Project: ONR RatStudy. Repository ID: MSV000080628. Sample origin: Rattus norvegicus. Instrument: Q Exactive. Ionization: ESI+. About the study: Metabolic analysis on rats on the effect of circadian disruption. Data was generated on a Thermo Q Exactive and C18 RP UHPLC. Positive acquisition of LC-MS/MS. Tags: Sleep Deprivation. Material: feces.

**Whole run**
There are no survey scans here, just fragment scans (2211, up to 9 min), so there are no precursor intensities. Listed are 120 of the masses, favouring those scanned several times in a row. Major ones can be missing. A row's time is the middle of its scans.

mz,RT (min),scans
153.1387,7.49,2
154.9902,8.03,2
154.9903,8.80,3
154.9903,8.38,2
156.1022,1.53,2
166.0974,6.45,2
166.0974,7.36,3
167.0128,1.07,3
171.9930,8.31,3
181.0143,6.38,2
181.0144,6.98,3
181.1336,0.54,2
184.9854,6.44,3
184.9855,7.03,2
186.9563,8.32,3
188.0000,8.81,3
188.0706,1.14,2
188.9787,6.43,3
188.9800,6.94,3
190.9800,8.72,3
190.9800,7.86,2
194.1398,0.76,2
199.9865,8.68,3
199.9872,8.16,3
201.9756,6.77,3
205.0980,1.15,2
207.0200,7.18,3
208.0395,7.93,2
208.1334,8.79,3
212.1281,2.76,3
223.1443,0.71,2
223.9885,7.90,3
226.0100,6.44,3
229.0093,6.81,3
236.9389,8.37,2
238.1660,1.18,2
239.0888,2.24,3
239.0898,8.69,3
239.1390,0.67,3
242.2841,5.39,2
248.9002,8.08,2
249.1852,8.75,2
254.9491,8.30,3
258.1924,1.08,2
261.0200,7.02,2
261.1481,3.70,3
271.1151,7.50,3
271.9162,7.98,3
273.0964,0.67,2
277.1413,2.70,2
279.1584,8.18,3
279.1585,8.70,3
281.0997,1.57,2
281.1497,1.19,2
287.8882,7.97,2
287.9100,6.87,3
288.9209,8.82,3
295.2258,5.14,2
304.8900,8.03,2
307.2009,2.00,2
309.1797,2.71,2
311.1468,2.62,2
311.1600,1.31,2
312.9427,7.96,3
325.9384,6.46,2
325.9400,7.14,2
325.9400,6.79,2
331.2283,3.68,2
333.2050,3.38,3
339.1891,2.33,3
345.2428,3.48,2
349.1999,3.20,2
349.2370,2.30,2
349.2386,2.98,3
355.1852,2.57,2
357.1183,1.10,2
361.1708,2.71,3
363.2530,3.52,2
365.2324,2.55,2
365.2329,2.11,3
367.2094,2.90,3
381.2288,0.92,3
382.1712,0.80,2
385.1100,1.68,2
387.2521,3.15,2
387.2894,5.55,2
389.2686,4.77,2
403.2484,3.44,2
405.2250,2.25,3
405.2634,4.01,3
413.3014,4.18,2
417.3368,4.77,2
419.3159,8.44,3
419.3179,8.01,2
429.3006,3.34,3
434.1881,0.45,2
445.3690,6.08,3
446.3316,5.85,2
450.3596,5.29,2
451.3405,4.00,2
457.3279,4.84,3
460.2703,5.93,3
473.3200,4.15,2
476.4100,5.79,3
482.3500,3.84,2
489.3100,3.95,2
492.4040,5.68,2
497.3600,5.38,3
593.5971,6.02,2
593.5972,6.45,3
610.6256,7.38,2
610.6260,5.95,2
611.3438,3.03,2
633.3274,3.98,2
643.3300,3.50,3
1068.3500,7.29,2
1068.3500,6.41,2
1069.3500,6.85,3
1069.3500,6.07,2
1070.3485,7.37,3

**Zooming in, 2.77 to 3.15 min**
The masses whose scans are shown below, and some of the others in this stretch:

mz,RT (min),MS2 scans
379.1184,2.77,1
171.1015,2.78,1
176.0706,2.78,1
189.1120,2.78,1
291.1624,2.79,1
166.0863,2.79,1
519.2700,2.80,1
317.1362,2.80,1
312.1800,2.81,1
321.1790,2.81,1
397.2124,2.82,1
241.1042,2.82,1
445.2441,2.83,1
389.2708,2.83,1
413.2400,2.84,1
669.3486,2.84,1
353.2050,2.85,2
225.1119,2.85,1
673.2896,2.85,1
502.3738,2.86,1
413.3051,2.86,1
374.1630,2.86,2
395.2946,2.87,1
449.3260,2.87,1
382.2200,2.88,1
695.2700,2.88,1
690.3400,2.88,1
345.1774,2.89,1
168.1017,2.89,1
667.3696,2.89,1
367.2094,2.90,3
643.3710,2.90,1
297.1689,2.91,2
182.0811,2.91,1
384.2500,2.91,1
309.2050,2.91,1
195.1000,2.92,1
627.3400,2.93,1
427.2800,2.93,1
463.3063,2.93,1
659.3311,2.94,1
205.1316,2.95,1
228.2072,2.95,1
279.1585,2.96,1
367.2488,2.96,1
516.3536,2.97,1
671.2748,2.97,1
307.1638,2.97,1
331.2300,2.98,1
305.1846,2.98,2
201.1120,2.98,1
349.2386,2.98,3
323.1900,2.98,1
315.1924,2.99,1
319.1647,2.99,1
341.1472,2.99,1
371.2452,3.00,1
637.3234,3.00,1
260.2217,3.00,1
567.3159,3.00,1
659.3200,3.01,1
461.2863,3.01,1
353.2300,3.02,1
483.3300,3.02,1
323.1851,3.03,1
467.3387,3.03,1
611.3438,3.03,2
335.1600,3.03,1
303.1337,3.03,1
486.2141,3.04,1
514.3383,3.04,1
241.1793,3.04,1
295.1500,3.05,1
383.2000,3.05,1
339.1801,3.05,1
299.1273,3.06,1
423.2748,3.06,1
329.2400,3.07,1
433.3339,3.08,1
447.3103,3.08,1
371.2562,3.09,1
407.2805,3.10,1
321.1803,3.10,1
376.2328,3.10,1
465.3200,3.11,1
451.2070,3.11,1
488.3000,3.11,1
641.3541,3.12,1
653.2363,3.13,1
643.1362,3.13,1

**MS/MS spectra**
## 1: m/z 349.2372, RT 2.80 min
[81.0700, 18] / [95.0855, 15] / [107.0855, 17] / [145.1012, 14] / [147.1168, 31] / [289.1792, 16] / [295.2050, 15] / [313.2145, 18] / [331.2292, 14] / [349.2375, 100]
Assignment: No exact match. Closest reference: Ciprostene, CCCCCC(O)C=CC1C(O)CC2(C)CC(=CCCCC(=O)O)CC12 ([M+H]+ 365.2686), shifted by -16.0313 (-CH4). So [M+H]+ of C21H32O4. The formula is firmer than the structure.
Annotated peaks:
m/z 81.0700 C6H9+
m/z 95.0855 C7H11+
m/z 107.0855 C8H11+
m/z 145.1012 C11H13+
m/z 147.1168 C11H15+
m/z 295.2050 C21H27O+ (loss of 3 H2O)
m/z 313.2145 C21H29O2+ (loss of 2 H2O)
m/z 349.2375 C21H33O4+ precursor

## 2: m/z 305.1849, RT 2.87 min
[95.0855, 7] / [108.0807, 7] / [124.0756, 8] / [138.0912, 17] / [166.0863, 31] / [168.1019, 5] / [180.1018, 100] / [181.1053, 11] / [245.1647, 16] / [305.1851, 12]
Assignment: Ion formula C17H25N2O3+; adduct and structure open. (p = 0.98).
Annotated peaks:
m/z 95.0855 C7H11+
m/z 108.0807 C7H10N+
m/z 124.0756 C7H10NO+
m/z 138.0912 C8H12NO+
m/z 166.0863 C9H12NO2+
m/z 168.1019 C9H14NO2+
m/z 180.1018 C10H14NO2+
m/z 245.1647 C15H21N2O+ (loss of C2H4O2)
m/z 305.1851 C17H25N2O3+ precursor

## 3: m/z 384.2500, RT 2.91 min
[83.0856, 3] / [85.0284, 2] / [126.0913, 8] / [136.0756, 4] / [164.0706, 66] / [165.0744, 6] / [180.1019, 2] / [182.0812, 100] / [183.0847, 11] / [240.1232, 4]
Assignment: Ranked ion formulas (unconfirmed): C19H34N3O5+ 0.10.

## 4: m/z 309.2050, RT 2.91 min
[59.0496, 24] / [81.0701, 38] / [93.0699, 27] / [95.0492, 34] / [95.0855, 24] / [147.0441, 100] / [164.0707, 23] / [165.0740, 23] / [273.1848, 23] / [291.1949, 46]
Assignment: Ion formula C18H29O4+; adduct and structure open. (p = 1.00).
Annotated peaks:
m/z 59.0496 C3H7O+
m/z 81.0701 C6H9+
m/z 93.0699 C7H9+
m/z 95.0492 C6H7O+
m/z 95.0855 C7H11+
m/z 147.0441 C9H7O2+
m/z 273.1848 C18H25O2+ (loss of 2 H2O)
m/z 291.1949 C18H27O3+ (loss of H2O)

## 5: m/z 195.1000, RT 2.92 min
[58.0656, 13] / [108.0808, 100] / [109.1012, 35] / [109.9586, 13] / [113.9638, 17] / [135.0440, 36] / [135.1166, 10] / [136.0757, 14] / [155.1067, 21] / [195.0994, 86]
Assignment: Ion formula probably C9H16NaO3+. The call may need more than this one scan.

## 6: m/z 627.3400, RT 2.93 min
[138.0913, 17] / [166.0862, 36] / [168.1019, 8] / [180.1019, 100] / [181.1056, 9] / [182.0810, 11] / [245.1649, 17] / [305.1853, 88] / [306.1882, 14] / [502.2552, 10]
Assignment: C33H47N4O8+; most likely C33H46N4O8 as [M+H]+. No structure assigned. This scan alone may not settle the call. (p = 0.84).
Annotated peaks:
m/z 138.0913 C8H12NO+
m/z 166.0862 C9H12NO2+
m/z 168.1019 C9H14NO2+
m/z 180.1019 C10H14NO2+
m/z 182.0810 C9H12NO3+
m/z 245.1649 C15H21N2O+
m/z 305.1853 C17H25N2O3+
m/z 502.2552 C26H36N3O7+

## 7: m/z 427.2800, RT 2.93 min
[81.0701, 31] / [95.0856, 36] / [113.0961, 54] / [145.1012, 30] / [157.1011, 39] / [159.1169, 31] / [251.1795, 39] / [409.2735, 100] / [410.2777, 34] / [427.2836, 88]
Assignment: Low-mass fragments fit 159.1169 C12H15+, 157.1011 C12H13+, 145.1012 C11H13+, 95.0856 C7H11+, 81.0701 C6H9+.

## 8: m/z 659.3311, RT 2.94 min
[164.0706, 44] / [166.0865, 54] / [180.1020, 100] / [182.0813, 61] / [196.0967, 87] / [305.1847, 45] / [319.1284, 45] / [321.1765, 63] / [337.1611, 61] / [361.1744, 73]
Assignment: No confident match or formula.

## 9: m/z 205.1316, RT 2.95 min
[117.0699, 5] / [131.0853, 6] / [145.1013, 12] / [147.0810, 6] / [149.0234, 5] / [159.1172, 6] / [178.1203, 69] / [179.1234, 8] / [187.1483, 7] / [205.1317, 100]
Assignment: Ion formula probably C10H18N2NaO+. (p = 0.61).
Annotated peaks:
m/z 117.0699 C9H9+
m/z 131.0853 C10H11+
m/z 178.1203 C9H17NNaO+ (loss of HCN)
m/z 205.1317 C10H18N2NaO+ precursor

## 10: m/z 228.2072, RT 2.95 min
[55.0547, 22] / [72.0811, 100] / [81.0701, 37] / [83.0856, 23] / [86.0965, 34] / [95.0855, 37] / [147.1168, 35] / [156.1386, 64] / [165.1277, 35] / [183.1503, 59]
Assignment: Ion formula probably C12H26N3O+. This scan alone may not settle the call. (p = 0.90).
Annotated peaks:
m/z 55.0547 C4H7+
m/z 72.0811 C4H10N+
m/z 81.0701 C6H9+
m/z 83.0856 C6H11+
m/z 86.0965 C5H12N+
m/z 95.0855 C7H11+
m/z 156.1386 C9H18NO+ (loss of C3H8N2)

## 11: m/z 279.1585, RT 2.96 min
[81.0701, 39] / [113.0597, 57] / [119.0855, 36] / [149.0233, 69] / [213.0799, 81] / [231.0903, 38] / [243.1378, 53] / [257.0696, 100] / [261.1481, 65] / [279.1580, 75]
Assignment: Ion formula C16H23O4+; adduct and structure open. (p = 0.98).
Annotated peaks:
m/z 81.0701 C6H9+
m/z 113.0597 C6H9O2+
m/z 119.0855 C9H11+
m/z 149.0233 C8H5O3+
m/z 243.1378 C16H19O2+ (loss of 2 H2O)
m/z 261.1481 C16H21O3+ (loss of H2O)
m/z 279.1580 C16H23O4+ precursor

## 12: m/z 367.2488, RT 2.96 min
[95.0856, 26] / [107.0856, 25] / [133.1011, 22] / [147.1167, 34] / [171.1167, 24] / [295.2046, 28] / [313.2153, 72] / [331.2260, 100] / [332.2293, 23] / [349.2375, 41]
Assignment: C21H35O5+; most likely C21H34O5 as [M+H]+. No structure assigned. (p = 0.95). Class: Steroids and steroid derivatives.
Annotated peaks:
m/z 95.0856 C7H11+
m/z 107.0856 C8H11+
m/z 133.1011 C10H13+
m/z 147.1167 C11H15+
m/z 171.1167 C13H15+
m/z 295.2046 C21H27O+
m/z 313.2153 C21H29O2+ (loss of 3 H2O)
m/z 331.2260 C21H31O3+ (loss of 2 H2O)
m/z 349.2375 C21H33O4+ (loss of H2O)
Structure candidates for C21H34O5 [M+H]+, most likely first:
Cortolone, CC12CCC(O)CC1CCC1C2C(=O)CC2(C)C1CCC2(O)C(O)CO (36%)
CC12CC(=O)C3C(CCC4C(O)C(O)CCC43C)C1CCC2C(O)CO (in silico) (3%)
none of these (61%)

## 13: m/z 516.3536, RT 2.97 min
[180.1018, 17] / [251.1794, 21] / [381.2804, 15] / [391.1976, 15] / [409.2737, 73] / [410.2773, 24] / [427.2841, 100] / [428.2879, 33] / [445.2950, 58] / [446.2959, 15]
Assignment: C27H50NO8+; most likely C27H46O8 as [M+NH4]+. No structure assigned. (p = 0.85). Class: Steroids and steroid derivatives.
Annotated peaks:
m/z 180.1018 C10H14NO2+
m/z 251.1794 C19H23+
m/z 381.2804 C26H37O2+
m/z 427.2841 C27H39O4+
m/z 445.2950 C27H41O5+

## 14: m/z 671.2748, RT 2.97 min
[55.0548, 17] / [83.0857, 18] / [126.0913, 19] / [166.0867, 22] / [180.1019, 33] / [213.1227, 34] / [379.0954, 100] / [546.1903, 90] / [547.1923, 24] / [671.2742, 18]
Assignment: Low-mass fragments fit 83.0857 C6H11+, 55.0548 C4H7+.

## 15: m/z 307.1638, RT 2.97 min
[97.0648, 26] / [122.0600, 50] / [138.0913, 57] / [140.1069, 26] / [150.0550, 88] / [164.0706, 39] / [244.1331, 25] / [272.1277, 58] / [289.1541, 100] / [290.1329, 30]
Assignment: Ion formula C16H23N2O4+; adduct and structure open. (p = 0.98).
Annotated peaks:
m/z 97.0648 C6H9O+
m/z 122.0600 C7H8NO+
m/z 138.0913 C8H12NO+
m/z 140.1069 C8H14NO+
m/z 150.0550 C8H8NO2+
m/z 164.0706 C9H10NO2+
m/z 244.1331 C15H18NO2+ (loss of CH5NO2)
m/z 272.1277 C16H18NO3+ (loss of H2O + NH3)
m/z 289.1541 C16H21N2O3+ (loss of H2O)

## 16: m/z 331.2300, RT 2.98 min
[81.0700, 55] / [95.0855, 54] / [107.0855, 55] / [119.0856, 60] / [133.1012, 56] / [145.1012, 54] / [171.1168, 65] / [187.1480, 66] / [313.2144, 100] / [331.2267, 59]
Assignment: Low-mass fragments fit 119.0856 C9H11+, 107.0855 C8H11+, 95.0855 C7H11+, 81.0700 C6H9+.

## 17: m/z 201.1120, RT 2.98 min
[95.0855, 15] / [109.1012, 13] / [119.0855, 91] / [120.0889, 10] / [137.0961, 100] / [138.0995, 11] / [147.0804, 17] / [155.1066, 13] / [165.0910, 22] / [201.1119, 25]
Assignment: Ion formula C10H17O4+; adduct and structure open. (p = 1.00).
Annotated peaks:
m/z 95.0855 C7H11+
m/z 109.1012 C8H13+ (loss of C2H4O4)
m/z 119.0855 C9H11+
m/z 137.0961 C9H13O+ (loss of CH2O2 + H2O)
m/z 147.0804 C10H11O+ (loss of 3 H2O)
m/z 155.1066 C9H15O2+ (loss of CH2O2)
m/z 165.0910 C10H13O2+ (loss of 2 H2O)
m/z 201.1119 C10H17O4+ precursor

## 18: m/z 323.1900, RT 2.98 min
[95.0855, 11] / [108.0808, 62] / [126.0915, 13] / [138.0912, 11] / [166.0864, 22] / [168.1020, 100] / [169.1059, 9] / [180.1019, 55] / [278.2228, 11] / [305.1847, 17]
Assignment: Low-mass fragments fit 126.0915 C7H12NO+, 108.0808 C7H10N+, 95.0855 C7H11+.

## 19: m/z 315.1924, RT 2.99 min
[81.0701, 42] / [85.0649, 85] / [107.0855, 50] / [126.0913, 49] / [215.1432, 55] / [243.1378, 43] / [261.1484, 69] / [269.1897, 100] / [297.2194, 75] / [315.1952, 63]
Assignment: Low-mass fragments fit 107.0855 C8H11+, 85.0649 C5H9O+, 81.0701 C6H9+.

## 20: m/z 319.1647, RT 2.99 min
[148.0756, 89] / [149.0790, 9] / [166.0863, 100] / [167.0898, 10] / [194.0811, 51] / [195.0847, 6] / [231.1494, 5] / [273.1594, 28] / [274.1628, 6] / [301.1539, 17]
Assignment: C17H23N2O4+; most likely C17H22N2O4 as [M+H]+. No structure assigned. (p = 0.96).
Annotated peaks:
m/z 148.0756 C9H10NO+
m/z 166.0863 C9H12NO2+
m/z 194.0811 C10H12NO3+
m/z 231.1494 C14H19N2O+ (loss of C3H4O3)
m/z 273.1594 C16H21N2O2+ (loss of CH2O2)
m/z 301.1539 C17H21N2O3+ (loss of H2O)

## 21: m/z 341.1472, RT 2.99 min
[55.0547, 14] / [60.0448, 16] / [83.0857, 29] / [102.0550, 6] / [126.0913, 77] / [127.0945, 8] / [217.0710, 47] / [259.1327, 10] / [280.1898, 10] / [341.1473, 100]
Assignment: Appears at about the same time as scan 20, and the two masses fit one molecule, C17H22N2O4, as [M+H]+ there and [M+Na]+ here. The ion is then C17H22N2NaO4+.
Annotated peaks:
m/z 55.0547 C4H7+
m/z 60.0448 C2H6NO+
m/z 83.0857 C6H11+
m/z 102.0550 C4H8NO2+
m/z 126.0913 C7H12NO+
m/z 217.0710 C10H12NNaO3+•
m/z 259.1327 C16H19O3+ (loss of CH3N2NaO)
m/z 341.1473 C17H22N2NaO4+ precursor

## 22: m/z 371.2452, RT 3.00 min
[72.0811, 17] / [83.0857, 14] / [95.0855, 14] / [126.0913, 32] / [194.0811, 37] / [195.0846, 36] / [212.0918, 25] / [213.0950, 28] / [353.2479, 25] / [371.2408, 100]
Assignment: Low-mass fragments fit 95.0855 C7H11+, 83.0857 C6H11+, 72.0811 C4H10N+.

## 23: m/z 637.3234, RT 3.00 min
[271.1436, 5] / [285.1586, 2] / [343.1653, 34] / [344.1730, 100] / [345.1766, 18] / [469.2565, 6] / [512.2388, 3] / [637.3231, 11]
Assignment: C34H45N4O8+; most likely C17H22N2O4 as [2M+H]+. No structure assigned. Another ion of the same compound would help confirm this. (p = 0.83).
Annotated peaks:
m/z 271.1436 C16H19N2O2+
m/z 343.1653 C19H23N2O4+
m/z 344.1730 C19H24N2O4+•
m/z 637.3231 C34H45N4O8+ precursor

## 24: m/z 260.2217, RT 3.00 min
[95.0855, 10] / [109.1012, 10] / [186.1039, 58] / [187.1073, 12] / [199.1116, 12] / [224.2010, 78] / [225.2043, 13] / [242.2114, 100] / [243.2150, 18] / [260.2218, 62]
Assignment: C14H30NO3+; most likely C14H29NO3 as [M+H]+. No structure assigned. (p = 0.96). Class: Fatty Acyls.
Annotated peaks:
m/z 95.0855 C7H11+
m/z 109.1012 C8H13+
m/z 224.2010 C14H26NO+ (loss of 2 H2O)
m/z 242.2114 C14H28NO2+ (loss of H2O)
m/z 260.2218 C14H30NO3+ precursor

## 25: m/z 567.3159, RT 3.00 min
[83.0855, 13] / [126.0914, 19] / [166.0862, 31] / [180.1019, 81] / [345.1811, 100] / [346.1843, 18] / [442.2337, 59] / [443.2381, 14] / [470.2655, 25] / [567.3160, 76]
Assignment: Low-mass fragments fit 126.0914 C7H12NO+, 83.0855 C6H11+.

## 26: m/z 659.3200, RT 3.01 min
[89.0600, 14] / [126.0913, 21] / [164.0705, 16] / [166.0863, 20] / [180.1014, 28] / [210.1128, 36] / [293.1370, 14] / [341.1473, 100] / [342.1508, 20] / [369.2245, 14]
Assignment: Low-mass fragments fit 89.0600 C4H9O2+.

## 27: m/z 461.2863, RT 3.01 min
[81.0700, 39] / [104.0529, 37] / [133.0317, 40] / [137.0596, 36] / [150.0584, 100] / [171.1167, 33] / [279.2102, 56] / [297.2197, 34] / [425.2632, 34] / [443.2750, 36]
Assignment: Mass differences fit H2O to 443.2750. Low-mass fragments fit 171.1167 C13H15+, 81.0700 C6H9+. Ranked ion formulas (unconfirmed): C23H45N2O3S2+ 0.09.

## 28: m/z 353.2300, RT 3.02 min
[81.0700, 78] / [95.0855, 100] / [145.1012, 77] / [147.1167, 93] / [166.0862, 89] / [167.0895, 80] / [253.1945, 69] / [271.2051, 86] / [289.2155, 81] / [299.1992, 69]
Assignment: C20H33O5+; most likely C20H32O5 as [M+H]+. No structure assigned. (p = 0.94).
Annotated peaks:
m/z 81.0700 C6H9+
m/z 95.0855 C7H11+
m/z 145.1012 C11H13+
m/z 147.1167 C11H15+
m/z 253.1945 C19H25+
m/z 271.2051 C19H27O+
m/z 289.2155 C19H29O2+ (loss of CH2O2 + H2O)
m/z 299.1992 C20H27O2+ (loss of 3 H2O)

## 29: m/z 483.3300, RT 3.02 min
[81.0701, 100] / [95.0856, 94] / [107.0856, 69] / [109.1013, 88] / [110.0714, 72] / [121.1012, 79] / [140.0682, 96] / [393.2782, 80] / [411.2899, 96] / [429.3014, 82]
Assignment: Ion formula C27H47O7+; adduct and structure open. Another ion of the same compound would help confirm this. (p = 0.92).
Annotated peaks:
m/z 81.0701 C6H9+
m/z 95.0856 C7H11+
m/z 107.0856 C8H11+
m/z 109.1013 C8H13+
m/z 393.2782 C27H37O2+
m/z 411.2899 C27H39O3+
m/z 429.3014 C27H41O4+ (loss of 3 H2O)

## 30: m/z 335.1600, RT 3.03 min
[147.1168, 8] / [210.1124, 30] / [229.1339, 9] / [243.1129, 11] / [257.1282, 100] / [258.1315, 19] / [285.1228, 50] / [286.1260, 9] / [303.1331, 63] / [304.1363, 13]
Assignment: C17H23N2O5+; most likely C17H22N2O5 as [M+H]+. No structure assigned. (p = 0.96).
Annotated peaks:
m/z 147.1168 C11H15+
m/z 210.1124 C11H16NO3+
m/z 229.1339 C14H17N2O+
m/z 243.1129 C14H15N2O2+ (loss of C3H8O3)
m/z 257.1282 C15H17N2O2+ (loss of C2H6O3)
m/z 285.1228 C16H17N2O3+
m/z 303.1331 C16H19N2O4+ (loss of CH4O)

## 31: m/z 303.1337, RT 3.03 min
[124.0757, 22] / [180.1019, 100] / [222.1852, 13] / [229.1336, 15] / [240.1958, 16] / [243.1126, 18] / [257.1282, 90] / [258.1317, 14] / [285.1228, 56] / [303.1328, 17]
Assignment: Ion formula C16H19N2O4+; adduct and structure open. (p = 0.99).
Annotated peaks:
m/z 124.0757 C7H10NO+
m/z 180.1019 C10H14NO2+
m/z 229.1336 C14H17N2O+ (loss of C2H2O3)
m/z 243.1126 C14H15N2O2+ (loss of C2H4O2)
m/z 257.1282 C15H17N2O2+ (loss of CH2O2)
m/z 285.1228 C16H17N2O3+ (loss of H2O)
m/z 303.1328 C16H19N2O4+ precursor

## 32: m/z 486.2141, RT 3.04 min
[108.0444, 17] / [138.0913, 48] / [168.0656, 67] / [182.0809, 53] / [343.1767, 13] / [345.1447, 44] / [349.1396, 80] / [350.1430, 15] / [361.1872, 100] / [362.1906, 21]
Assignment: Not annotated.

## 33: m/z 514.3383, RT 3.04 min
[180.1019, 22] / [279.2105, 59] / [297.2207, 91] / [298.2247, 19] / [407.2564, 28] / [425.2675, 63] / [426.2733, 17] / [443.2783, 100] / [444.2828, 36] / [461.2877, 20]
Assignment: Ion formula probably C27H48NO8+. (p = 0.78).
Annotated peaks:
m/z 180.1019 C10H14NO2+
m/z 279.2105 C21H27+
m/z 425.2675 C27H37O4+
m/z 443.2783 C27H39O5+
m/z 461.2877 C27H41O6+ (loss of 2 H2O + NH3)

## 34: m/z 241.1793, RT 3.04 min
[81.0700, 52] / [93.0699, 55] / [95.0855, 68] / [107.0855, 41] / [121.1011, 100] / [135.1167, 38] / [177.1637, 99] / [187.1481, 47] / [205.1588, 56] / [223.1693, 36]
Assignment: Ion formula C14H25O3+; adduct and structure open. (p = 0.99).
Annotated peaks:
m/z 81.0700 C6H9+
m/z 93.0699 C7H9+
m/z 95.0855 C7H11+
m/z 107.0855 C8H11+
m/z 135.1167 C10H15+
m/z 177.1637 C13H21+ (loss of CH2O2 + H2O)
m/z 187.1481 C14H19+ (loss of 3 H2O)
m/z 205.1588 C14H21O+ (loss of 2 H2O)
m/z 223.1693 C14H23O2+ (loss of H2O)

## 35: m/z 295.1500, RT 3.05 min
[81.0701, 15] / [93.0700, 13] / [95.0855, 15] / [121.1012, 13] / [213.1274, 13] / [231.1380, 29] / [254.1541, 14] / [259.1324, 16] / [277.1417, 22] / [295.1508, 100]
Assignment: Ion formula probably C11H23N2O7+. The call may need more than this one scan.

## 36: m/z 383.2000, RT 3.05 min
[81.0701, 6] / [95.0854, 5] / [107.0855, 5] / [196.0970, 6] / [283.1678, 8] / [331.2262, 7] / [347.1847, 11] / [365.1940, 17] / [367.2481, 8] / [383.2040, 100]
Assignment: Low-mass fragments fit 107.0855 C8H11+, 95.0854 C7H11+, 81.0701 C6H9+.

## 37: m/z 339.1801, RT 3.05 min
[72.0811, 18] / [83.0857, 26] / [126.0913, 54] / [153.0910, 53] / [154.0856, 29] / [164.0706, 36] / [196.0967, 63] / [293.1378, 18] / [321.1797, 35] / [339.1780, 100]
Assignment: Ion formula probably C18H27O6+. The call may need more than this one scan.

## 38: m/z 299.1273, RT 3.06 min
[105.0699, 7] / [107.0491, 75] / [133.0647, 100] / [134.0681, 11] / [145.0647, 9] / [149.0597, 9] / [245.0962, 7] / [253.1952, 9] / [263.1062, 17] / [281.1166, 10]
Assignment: [M+H]+ of C18H18O4. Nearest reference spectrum Enterolactone, c1ccc(O)cc1CC1C(=O)OCC1Cc1cccc(O)c1; the fit is partial, so an isomer is as likely.
Annotated peaks:
m/z 105.0699 C8H9+
m/z 107.0491 C7H7O+
m/z 133.0647 C9H9O+
m/z 145.0647 C10H9O+
m/z 149.0597 C9H9O2+
m/z 245.0962 C18H13O+ (loss of 3 H2O)
m/z 263.1062 C18H15O2+ (loss of 2 H2O)
m/z 281.1166 C18H17O3+ (loss of H2O)

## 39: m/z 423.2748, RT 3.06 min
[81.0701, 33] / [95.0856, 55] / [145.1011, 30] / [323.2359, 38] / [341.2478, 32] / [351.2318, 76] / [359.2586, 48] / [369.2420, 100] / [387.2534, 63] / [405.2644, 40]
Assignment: C24H39O6+; most likely C24H38O6 as [M+H]+. No structure assigned. (p = 0.84). Class: Steroids and steroid derivatives.
Annotated peaks:
m/z 81.0701 C6H9+
m/z 95.0856 C7H11+
m/z 145.1011 C11H13+
m/z 323.2359 C23H31O+
m/z 341.2478 C23H33O2+
m/z 351.2318 C24H31O2+
m/z 359.2586 C23H35O3+ (loss of CH2O2 + H2O)
m/z 369.2420 C24H33O3+ (loss of 3 H2O)
m/z 387.2534 C24H35O4+ (loss of 2 H2O)
m/z 405.2644 C24H37O5+ (loss of H2O)

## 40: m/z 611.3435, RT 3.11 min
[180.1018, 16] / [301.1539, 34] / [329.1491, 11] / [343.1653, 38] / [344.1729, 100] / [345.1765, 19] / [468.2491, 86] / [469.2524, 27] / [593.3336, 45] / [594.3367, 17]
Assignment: C33H47N4O7+; most likely C33H46N4O7 as [M+H]+. No structure assigned. (p = 0.97). Class: Tetrapyrroles and derivatives.
Annotated peaks:
m/z 180.1018 C10H14NO2+
m/z 301.1539 C17H21N2O3+
m/z 329.1491 C18H21N2O4+
m/z 343.1653 C19H23N2O4+
m/z 344.1729 C19H24N2O4+•
m/z 468.2491 C26H34N3O5+
m/z 593.3336 C33H45N4O6+ (loss of H2O)

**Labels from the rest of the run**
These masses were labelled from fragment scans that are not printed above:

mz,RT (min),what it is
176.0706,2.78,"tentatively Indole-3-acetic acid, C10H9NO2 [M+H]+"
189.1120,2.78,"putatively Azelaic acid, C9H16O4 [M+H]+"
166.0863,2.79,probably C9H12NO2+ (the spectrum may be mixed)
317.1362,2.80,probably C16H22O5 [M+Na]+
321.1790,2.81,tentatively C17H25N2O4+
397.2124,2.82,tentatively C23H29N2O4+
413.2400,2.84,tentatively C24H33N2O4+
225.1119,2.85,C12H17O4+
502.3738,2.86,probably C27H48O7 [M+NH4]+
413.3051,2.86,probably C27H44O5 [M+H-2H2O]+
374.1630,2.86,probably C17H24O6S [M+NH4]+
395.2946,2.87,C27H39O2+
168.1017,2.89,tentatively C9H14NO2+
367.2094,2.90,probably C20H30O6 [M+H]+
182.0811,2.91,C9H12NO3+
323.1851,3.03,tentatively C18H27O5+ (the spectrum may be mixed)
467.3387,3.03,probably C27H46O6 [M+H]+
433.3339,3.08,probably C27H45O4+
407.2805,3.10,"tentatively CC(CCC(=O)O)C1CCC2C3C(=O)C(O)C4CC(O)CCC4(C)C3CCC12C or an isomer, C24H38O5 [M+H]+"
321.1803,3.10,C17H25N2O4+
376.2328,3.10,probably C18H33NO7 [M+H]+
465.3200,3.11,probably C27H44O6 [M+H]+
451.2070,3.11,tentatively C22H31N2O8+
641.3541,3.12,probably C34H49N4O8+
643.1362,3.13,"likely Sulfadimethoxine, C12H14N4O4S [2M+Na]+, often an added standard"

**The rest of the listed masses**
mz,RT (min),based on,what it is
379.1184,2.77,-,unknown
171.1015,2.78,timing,probably [M+H-H2O]+ of the molecule that gives 189.1120 (putatively Azelaic acid)
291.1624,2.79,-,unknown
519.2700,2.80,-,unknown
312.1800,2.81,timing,probably [M+NH4]+ of the molecule that gives 317.1362 (C16H22O5)
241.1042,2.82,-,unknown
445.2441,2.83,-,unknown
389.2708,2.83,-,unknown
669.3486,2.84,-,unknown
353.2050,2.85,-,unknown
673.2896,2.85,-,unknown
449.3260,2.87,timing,probably [M+H-2H2O]+ of the molecule that gives 502.3738 (C27H48O7)
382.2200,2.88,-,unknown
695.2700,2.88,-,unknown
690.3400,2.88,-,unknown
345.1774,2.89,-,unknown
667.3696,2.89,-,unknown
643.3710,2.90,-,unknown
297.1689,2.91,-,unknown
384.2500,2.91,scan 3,unknown
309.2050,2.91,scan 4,C18H29O4+
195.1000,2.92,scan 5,tentatively C9H16NaO3+
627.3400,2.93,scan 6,probably C33H46N4O8 [M+H]+
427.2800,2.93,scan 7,unknown
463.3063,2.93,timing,probably [M+H-2H2O]+ of the molecule that gives 516.3536 (C27H46O8)
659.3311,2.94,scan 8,unknown
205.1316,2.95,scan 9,tentatively C10H18N2NaO+
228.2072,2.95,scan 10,tentatively C12H26N3O+
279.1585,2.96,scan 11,C16H23O4+
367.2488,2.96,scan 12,probably C21H34O5 [M+H]+
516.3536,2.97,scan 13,probably C27H46O8 [M+NH4]+
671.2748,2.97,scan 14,unknown
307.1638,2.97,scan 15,C16H23N2O4+
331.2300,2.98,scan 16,unknown
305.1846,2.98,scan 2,C17H25N2O3+
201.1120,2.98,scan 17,C10H17O4+
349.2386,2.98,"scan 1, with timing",probably [M+H-H2O]+ of the molecule that gives 367.2488 (C21H34O5)
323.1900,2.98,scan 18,unknown
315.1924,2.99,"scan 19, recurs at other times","unknown (perhaps background, or a peak's tail)"
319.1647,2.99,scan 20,probably C17H22N2O4 [M+H]+
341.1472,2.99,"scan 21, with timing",probably [M+Na]+ of the molecule that gives 319.1647 (C17H22N2O4)
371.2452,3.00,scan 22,unknown
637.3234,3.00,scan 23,probably C17H22N2O4 [2M+H]+
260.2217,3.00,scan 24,probably C14H29NO3 [M+H]+
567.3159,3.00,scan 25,unknown
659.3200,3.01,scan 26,unknown
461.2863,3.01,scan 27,unknown
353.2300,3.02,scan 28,probably C20H32O5 [M+H]+
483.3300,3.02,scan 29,probably C27H47O7+
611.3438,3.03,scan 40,probably C33H46N4O7 [M+H]+
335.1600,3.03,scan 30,probably C17H22N2O5 [M+H]+
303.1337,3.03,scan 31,C16H19N2O4+
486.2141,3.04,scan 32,unknown
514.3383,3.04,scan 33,tentatively C27H48NO8+
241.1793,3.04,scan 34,C14H25O3+
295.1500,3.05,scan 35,tentatively C11H23N2O7+
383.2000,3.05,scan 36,unknown
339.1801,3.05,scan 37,tentatively C18H27O6+
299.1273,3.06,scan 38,"tentatively Enterolactone or an isomer, C18H18O4 [M+H]+"
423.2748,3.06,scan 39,probably C24H38O6 [M+H]+
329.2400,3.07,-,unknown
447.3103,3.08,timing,probably [M+H-H2O]+ of the molecule that gives 465.3200 (C27H44O6)
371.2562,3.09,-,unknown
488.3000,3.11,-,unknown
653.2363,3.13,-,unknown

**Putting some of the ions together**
- At 2.78 min, 2 masses probably come from one molecule, putatively Azelaic acid (C9H16O4): 189.1120 [M+H]+ and 171.1015 [M+H-H2O]+.
- At 2.80 min, 2 masses probably come from one molecule, C16H22O5: 317.1362 [M+Na]+ and 312.1800 [M+NH4]+.
- At 2.86 min, 2 masses probably come from one molecule, C27H48O7: 502.3738 [M+NH4]+ and 449.3260 [M+H-2H2O]+.
- At 2.96 min, 2 masses probably come from one molecule, C21H34O5: 367.2488 [M+H]+ and 349.2386 [M+H-H2O]+.
- At 2.97 min, 2 masses probably come from one molecule, C27H46O8: 516.3536 [M+NH4]+ and 463.3063 [M+H-2H2O]+.
- At 2.99 min, 2 masses probably come from one molecule, C17H22N2O4: 319.1647 [M+H]+ and 341.1472 [M+Na]+.
- At 3.11 min, 2 masses probably come from one molecule, C27H44O6: 465.3200 [M+H]+ and 447.3103 [M+H-H2O]+.